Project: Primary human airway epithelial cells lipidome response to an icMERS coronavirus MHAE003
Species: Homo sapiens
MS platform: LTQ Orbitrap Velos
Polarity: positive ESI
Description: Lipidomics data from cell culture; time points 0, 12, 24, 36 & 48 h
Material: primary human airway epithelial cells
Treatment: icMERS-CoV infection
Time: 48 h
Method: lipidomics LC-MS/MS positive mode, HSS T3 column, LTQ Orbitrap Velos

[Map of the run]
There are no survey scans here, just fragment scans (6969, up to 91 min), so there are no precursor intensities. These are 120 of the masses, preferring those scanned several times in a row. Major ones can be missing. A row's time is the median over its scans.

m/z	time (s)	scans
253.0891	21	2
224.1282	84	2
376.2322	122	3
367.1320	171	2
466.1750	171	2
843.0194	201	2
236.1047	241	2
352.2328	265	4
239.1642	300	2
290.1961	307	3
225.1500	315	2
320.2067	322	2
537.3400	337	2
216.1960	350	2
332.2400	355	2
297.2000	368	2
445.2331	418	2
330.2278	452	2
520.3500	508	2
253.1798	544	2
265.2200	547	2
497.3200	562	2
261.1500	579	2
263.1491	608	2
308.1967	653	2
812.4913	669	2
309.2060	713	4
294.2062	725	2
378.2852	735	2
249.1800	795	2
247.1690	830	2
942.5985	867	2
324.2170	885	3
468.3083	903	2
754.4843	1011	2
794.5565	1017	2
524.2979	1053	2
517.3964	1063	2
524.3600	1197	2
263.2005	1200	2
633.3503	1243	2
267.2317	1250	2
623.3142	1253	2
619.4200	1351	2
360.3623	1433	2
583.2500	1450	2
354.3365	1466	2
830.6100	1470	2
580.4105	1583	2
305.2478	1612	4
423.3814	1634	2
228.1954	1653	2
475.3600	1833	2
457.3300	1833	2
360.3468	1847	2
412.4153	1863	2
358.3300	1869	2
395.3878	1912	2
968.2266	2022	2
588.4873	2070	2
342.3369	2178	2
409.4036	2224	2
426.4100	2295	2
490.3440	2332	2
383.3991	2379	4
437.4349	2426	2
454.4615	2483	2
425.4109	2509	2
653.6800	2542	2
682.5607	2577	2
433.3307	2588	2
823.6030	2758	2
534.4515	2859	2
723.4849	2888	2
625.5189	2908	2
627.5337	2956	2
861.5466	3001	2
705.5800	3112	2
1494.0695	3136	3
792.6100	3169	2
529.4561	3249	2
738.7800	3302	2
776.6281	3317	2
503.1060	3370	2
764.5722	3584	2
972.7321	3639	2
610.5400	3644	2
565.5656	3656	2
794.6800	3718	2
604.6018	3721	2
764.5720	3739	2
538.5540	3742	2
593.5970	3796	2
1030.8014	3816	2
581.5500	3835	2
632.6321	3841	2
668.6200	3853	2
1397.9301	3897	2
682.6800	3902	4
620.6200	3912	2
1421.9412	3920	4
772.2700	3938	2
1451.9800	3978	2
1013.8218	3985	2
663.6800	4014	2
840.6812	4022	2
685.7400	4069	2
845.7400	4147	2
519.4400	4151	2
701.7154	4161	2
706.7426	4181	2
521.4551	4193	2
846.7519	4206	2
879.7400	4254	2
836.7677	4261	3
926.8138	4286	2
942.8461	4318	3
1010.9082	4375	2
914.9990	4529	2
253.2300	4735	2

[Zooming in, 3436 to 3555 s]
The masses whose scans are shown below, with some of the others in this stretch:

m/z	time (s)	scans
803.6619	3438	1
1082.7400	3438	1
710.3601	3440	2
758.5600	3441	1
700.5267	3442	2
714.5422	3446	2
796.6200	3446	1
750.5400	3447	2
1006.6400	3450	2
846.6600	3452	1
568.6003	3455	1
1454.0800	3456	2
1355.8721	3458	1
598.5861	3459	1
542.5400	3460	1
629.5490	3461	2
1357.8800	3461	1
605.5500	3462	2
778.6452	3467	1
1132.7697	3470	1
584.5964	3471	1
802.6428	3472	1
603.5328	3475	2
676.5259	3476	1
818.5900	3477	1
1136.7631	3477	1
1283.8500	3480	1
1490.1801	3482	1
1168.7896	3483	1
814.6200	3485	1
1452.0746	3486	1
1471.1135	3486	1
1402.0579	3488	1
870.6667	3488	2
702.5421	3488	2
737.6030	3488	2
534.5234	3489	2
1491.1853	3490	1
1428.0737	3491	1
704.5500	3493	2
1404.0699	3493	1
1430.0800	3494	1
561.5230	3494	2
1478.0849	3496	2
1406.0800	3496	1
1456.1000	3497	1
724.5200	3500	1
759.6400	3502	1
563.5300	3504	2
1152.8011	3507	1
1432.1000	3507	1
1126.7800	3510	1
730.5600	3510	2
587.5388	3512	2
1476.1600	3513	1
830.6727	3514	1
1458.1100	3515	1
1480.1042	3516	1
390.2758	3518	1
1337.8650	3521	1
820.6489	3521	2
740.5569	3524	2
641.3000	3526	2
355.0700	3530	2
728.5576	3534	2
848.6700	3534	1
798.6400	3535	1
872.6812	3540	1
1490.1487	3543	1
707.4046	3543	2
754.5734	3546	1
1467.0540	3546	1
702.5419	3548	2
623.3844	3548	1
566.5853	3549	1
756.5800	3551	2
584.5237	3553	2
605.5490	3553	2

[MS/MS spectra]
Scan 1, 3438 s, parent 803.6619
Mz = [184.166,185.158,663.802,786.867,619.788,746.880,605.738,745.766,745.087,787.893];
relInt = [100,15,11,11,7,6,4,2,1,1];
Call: Ion formula probably C45H92N2O7P+. This scan alone may not settle the call. Much of the strong signal is not assigned to this ion.

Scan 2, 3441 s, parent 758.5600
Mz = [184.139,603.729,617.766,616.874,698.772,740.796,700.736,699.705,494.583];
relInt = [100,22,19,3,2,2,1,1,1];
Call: Tentative formulas, best first: C42H82NO6P2+, score 0.13.

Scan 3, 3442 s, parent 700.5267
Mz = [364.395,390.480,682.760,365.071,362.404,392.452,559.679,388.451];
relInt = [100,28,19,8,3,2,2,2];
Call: Ion formula probably C39H75NO7P+.
Peaks: m/z 364.395 C25H50N+

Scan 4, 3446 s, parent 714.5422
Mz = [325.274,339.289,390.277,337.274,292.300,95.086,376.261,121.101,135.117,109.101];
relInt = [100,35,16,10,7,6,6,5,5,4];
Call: C40H77NO7P+; most likely C40H76NO7P as [M+H]+. No structure assigned.
Peaks: m/z 390.277 C20H41NO4P+; m/z 376.261 C19H39NO4P+; m/z 339.289 C21H39O3+; m/z 337.274 C21H37O3+; m/z 325.274 C20H37O3+; m/z 292.300 C20H38N+; m/z 135.117 C10H15+; m/z 121.101 C9H13+; m/z 95.086 C7H11+

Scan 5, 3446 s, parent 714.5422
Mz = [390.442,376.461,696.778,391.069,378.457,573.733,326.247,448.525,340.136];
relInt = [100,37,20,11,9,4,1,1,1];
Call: Ion formula C40H77NO7P+; adduct and structure open. This scan alone may not settle the call. Much of the strong signal is not assigned to this ion.

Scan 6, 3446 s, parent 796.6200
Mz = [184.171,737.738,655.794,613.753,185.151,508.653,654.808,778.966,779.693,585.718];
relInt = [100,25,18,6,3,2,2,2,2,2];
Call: Ion formula probably C46H87NO7P+.

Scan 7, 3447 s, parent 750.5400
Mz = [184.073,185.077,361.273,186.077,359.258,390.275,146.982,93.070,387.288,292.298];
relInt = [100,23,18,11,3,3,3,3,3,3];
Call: Ion formula probably C43H77NO7P+.
Peaks: m/z 361.273 C23H37O3+; m/z 184.073 C5H15NO4P+

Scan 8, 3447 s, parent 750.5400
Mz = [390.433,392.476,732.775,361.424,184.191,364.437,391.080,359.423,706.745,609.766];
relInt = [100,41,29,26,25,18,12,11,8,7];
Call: Ion formula probably C43H77NO7P+. This scan alone may not settle the call. Much of the strong signal is not assigned to this ion.

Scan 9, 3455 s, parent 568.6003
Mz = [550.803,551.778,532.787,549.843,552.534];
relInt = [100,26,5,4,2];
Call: Likely inorganic or metal-containing ion.

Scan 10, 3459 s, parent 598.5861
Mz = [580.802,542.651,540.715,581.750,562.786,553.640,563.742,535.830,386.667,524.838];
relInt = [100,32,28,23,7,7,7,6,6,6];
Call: Likely inorganic or metal-containing ion.

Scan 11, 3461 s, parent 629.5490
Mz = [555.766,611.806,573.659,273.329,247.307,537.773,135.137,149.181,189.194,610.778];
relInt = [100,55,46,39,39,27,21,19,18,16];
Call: Ion formula C41H73O4+; adduct and structure open. This scan alone may not settle the call.

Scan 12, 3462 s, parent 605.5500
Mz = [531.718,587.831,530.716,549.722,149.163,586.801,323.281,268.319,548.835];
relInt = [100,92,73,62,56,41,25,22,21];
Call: Ion formula C39H73O4+; adduct and structure open. This scan alone may not settle the call.

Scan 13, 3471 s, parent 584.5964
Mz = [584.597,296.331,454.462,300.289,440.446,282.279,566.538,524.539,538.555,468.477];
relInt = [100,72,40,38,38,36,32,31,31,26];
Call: Ion formula probably C37H78NO3+.
Peaks: m/z 584.597 C37H78NO3+ precursor; m/z 538.555 C35H72NO2+ (loss of C2H6O); m/z 524.539 C34H70NO2+ (loss of C3H8O); m/z 468.477 C30H62NO2+; m/z 454.462 C29H60NO2+; m/z 440.446 C28H58NO2+; m/z 300.289 C18H38NO2+; m/z 296.331 C20H42N+; m/z 282.279 C18H36NO+

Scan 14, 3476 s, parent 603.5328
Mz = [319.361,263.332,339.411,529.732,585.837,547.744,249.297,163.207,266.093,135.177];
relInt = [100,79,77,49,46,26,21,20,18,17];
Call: Ion formula C39H71O4+; adduct and structure open. This scan alone may not settle the call.

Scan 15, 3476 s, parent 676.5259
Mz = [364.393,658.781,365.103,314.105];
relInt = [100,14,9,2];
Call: Ion formula probably C37H75NO7P+. This scan alone may not settle the call.
Peaks: m/z 364.393 C25H50N+

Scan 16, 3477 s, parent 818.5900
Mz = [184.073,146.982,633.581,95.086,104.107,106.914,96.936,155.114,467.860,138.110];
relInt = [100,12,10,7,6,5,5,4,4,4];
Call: C44H85NO10P+; most likely C44H84NO10P as [M+H]+. No structure assigned.
Peaks: m/z 633.581 C41H77O4+; m/z 184.073 C5H15NO4P+; m/z 104.107 C5H14NO+; m/z 95.086 C7H11+

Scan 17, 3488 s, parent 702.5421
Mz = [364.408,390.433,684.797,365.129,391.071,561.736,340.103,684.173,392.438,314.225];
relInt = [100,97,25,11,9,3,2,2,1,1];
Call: Tentatively the lipid PE 34:0 (C39H78NO8P, [M+H-H2O]+).

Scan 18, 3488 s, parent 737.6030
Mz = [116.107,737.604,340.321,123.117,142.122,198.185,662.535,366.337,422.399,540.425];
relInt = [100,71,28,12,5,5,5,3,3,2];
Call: Tentative formulas, best first: C43H81N2O7+, score 0.65. Assuming C43H81N2O7+: assigned product ions: 662.535 C40H72NO6+, 340.321 C21H42NO2+, 198.185 C12H24NO+, 142.122 C8H16NO+, 123.117 C9H15+, 116.107 C6H14NO+.

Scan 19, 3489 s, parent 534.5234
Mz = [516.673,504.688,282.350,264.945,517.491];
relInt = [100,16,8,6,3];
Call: Ion formula C35H68NO2+; adduct and structure open. This scan alone may not settle the call. Much of the strong signal is not assigned to this ion.

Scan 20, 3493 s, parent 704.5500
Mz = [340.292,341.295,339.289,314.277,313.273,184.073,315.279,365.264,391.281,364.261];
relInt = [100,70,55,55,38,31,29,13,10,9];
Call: Ion formula probably C39H77NO7P+. The selected precursor is its M+2 isotope peak.

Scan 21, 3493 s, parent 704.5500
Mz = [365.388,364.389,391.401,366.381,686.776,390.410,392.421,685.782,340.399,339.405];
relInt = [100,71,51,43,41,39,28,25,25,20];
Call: Ion formula probably C39H77NO7P+. The selected precursor is its M+2 isotope peak.

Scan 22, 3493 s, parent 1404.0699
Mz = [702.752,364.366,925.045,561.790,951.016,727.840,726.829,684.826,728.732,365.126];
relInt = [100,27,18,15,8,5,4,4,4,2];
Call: Ion formula probably C78H153N2O14P2+. Another ion of the same compound would help confirm this. Much of the strong signal is not assigned to this ion.

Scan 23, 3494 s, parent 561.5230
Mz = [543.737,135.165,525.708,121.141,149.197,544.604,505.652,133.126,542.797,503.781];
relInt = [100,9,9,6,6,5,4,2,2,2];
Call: Ion formula probably C37H69O3+. This scan alone may not settle the call. Much of the strong signal is not assigned to this ion.

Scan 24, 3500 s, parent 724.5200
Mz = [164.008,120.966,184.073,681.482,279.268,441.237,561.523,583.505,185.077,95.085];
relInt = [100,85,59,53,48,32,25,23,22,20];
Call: Ion formula probably C39H76NNaO7P+. This scan alone may not settle the call.
Peaks: m/z 681.482 C37H71NaO7P+ (loss of C2H5N); m/z 583.505 C37H68NaO3+; m/z 441.237 C21H39NaO6P+; m/z 279.268 C19H35O+; m/z 164.008 C2H8NNaO4P+; m/z 95.085 C7H11+

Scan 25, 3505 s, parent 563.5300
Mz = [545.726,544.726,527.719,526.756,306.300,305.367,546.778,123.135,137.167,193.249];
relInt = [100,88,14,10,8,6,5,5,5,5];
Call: Likely inorganic or metal-containing ion.

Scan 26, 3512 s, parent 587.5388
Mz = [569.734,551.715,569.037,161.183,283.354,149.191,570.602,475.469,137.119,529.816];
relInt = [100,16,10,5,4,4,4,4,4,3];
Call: Ion formula probably C39H71O3+. This scan alone may not settle the call. Much of the strong signal is not assigned to this ion.

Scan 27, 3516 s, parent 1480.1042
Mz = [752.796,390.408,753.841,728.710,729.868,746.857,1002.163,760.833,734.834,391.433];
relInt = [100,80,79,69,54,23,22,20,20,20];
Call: Ion formula probably C84H157N2O14P2+. Another ion of the same compound would help confirm this. Much of the strong signal is not assigned to this ion.

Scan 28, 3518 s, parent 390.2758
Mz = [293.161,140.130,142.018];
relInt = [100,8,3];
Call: Ion formula C20H41NO4P+; adduct and structure open. This scan alone may not settle the call.

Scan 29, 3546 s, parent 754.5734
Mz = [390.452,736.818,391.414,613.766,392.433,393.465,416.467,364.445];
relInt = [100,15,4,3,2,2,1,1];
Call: Ion formula C43H81NO7P+; adduct and structure open. This scan alone may not settle the call. Much of the strong signal is not assigned to this ion.

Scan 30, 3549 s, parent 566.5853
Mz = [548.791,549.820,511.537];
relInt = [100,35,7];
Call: Ion formula C37H76NO2+; adduct and structure open. This scan alone may not settle the call.

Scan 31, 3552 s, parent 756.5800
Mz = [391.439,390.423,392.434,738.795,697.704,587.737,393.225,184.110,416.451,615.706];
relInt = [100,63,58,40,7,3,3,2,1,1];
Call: Ion formula probably C43H81NO7P+. The selected precursor is its M+2 isotope peak.

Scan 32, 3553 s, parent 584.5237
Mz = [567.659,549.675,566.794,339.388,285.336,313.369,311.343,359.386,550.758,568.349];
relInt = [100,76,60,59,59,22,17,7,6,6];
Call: Ion formula C35H70NO5+; adduct and structure open. This scan alone may not settle the call. Much of the strong signal is not assigned to this ion.

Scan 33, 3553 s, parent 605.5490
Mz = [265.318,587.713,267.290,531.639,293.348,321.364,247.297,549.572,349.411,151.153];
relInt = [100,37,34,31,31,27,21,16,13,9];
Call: Ion formula probably C39H73O4+.

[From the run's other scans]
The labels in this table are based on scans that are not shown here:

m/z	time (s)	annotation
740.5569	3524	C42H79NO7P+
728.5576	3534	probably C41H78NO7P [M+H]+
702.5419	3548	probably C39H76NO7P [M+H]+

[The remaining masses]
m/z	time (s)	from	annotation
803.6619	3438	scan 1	tentatively C45H92N2O7P+ (the spectrum may be mixed)
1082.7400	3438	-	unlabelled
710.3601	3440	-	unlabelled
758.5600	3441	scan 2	unlabelled
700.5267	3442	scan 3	tentatively C39H75NO7P+
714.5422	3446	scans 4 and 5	probably C40H76NO7P [M+H]+
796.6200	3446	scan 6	tentatively C46H87NO7P+
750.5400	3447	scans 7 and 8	tentatively C43H77NO7P+
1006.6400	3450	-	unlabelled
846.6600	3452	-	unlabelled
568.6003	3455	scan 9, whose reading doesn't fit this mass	unlabelled
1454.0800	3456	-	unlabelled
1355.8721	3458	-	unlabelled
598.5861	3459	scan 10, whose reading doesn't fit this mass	unlabelled
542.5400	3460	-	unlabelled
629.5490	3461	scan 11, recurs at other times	probably C41H73O4+ (perhaps background, or a peak's tail)
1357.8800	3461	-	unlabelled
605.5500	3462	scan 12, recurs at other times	probably C39H73O4+ (perhaps background, or a peak's tail)
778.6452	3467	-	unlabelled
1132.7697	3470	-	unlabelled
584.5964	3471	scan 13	tentatively C37H78NO3+
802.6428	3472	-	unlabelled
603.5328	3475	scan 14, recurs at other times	probably C39H71O4+ (perhaps background, or a peak's tail)
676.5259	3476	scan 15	tentatively C37H75NO7P+
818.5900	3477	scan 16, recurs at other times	probably C44H84NO10P [M+H]+ (perhaps background, or a peak's tail)
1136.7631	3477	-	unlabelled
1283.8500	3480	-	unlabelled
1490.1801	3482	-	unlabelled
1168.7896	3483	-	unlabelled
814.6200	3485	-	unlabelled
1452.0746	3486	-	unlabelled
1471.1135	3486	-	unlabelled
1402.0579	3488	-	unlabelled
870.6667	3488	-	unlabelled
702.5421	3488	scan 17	tentatively PE 34:0, C39H78NO8P [M+H-H2O]+
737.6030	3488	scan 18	unlabelled
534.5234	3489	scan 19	probably C35H68NO2+ (the spectrum may be mixed)
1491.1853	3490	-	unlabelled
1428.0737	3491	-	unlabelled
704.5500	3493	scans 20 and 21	perhaps an isotope peak of C39H77NO7P+
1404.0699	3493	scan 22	tentatively C78H153N2O14P2+ (the spectrum may be mixed)
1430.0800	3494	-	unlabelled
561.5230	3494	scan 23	tentatively C37H69O3+ (the spectrum may be mixed)
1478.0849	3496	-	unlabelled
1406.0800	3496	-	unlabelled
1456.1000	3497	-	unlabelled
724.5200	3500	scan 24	tentatively C39H76NNaO7P+
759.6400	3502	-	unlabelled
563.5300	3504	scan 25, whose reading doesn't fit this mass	unlabelled
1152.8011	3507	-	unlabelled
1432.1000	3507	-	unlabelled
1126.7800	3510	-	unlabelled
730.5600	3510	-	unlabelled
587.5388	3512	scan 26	tentatively C39H71O3+ (the spectrum may be mixed)
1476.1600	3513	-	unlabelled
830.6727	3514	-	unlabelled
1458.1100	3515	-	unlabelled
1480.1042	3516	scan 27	tentatively C84H157N2O14P2+ (the spectrum may be mixed)
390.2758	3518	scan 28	probably C20H41NO4P+
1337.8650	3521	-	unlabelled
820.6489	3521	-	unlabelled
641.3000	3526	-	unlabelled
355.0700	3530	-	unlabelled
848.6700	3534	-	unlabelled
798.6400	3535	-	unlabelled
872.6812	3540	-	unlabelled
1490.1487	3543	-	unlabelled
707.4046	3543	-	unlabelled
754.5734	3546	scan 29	probably C43H81NO7P+ (the spectrum may be mixed)
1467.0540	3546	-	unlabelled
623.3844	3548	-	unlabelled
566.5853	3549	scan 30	probably C37H76NO2+
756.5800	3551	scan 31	perhaps an isotope peak of C43H81NO7P+
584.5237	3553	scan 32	probably C35H70NO5+ (the spectrum may be mixed)
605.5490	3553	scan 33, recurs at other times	tentatively C39H73O4+ (perhaps background, or a peak's tail)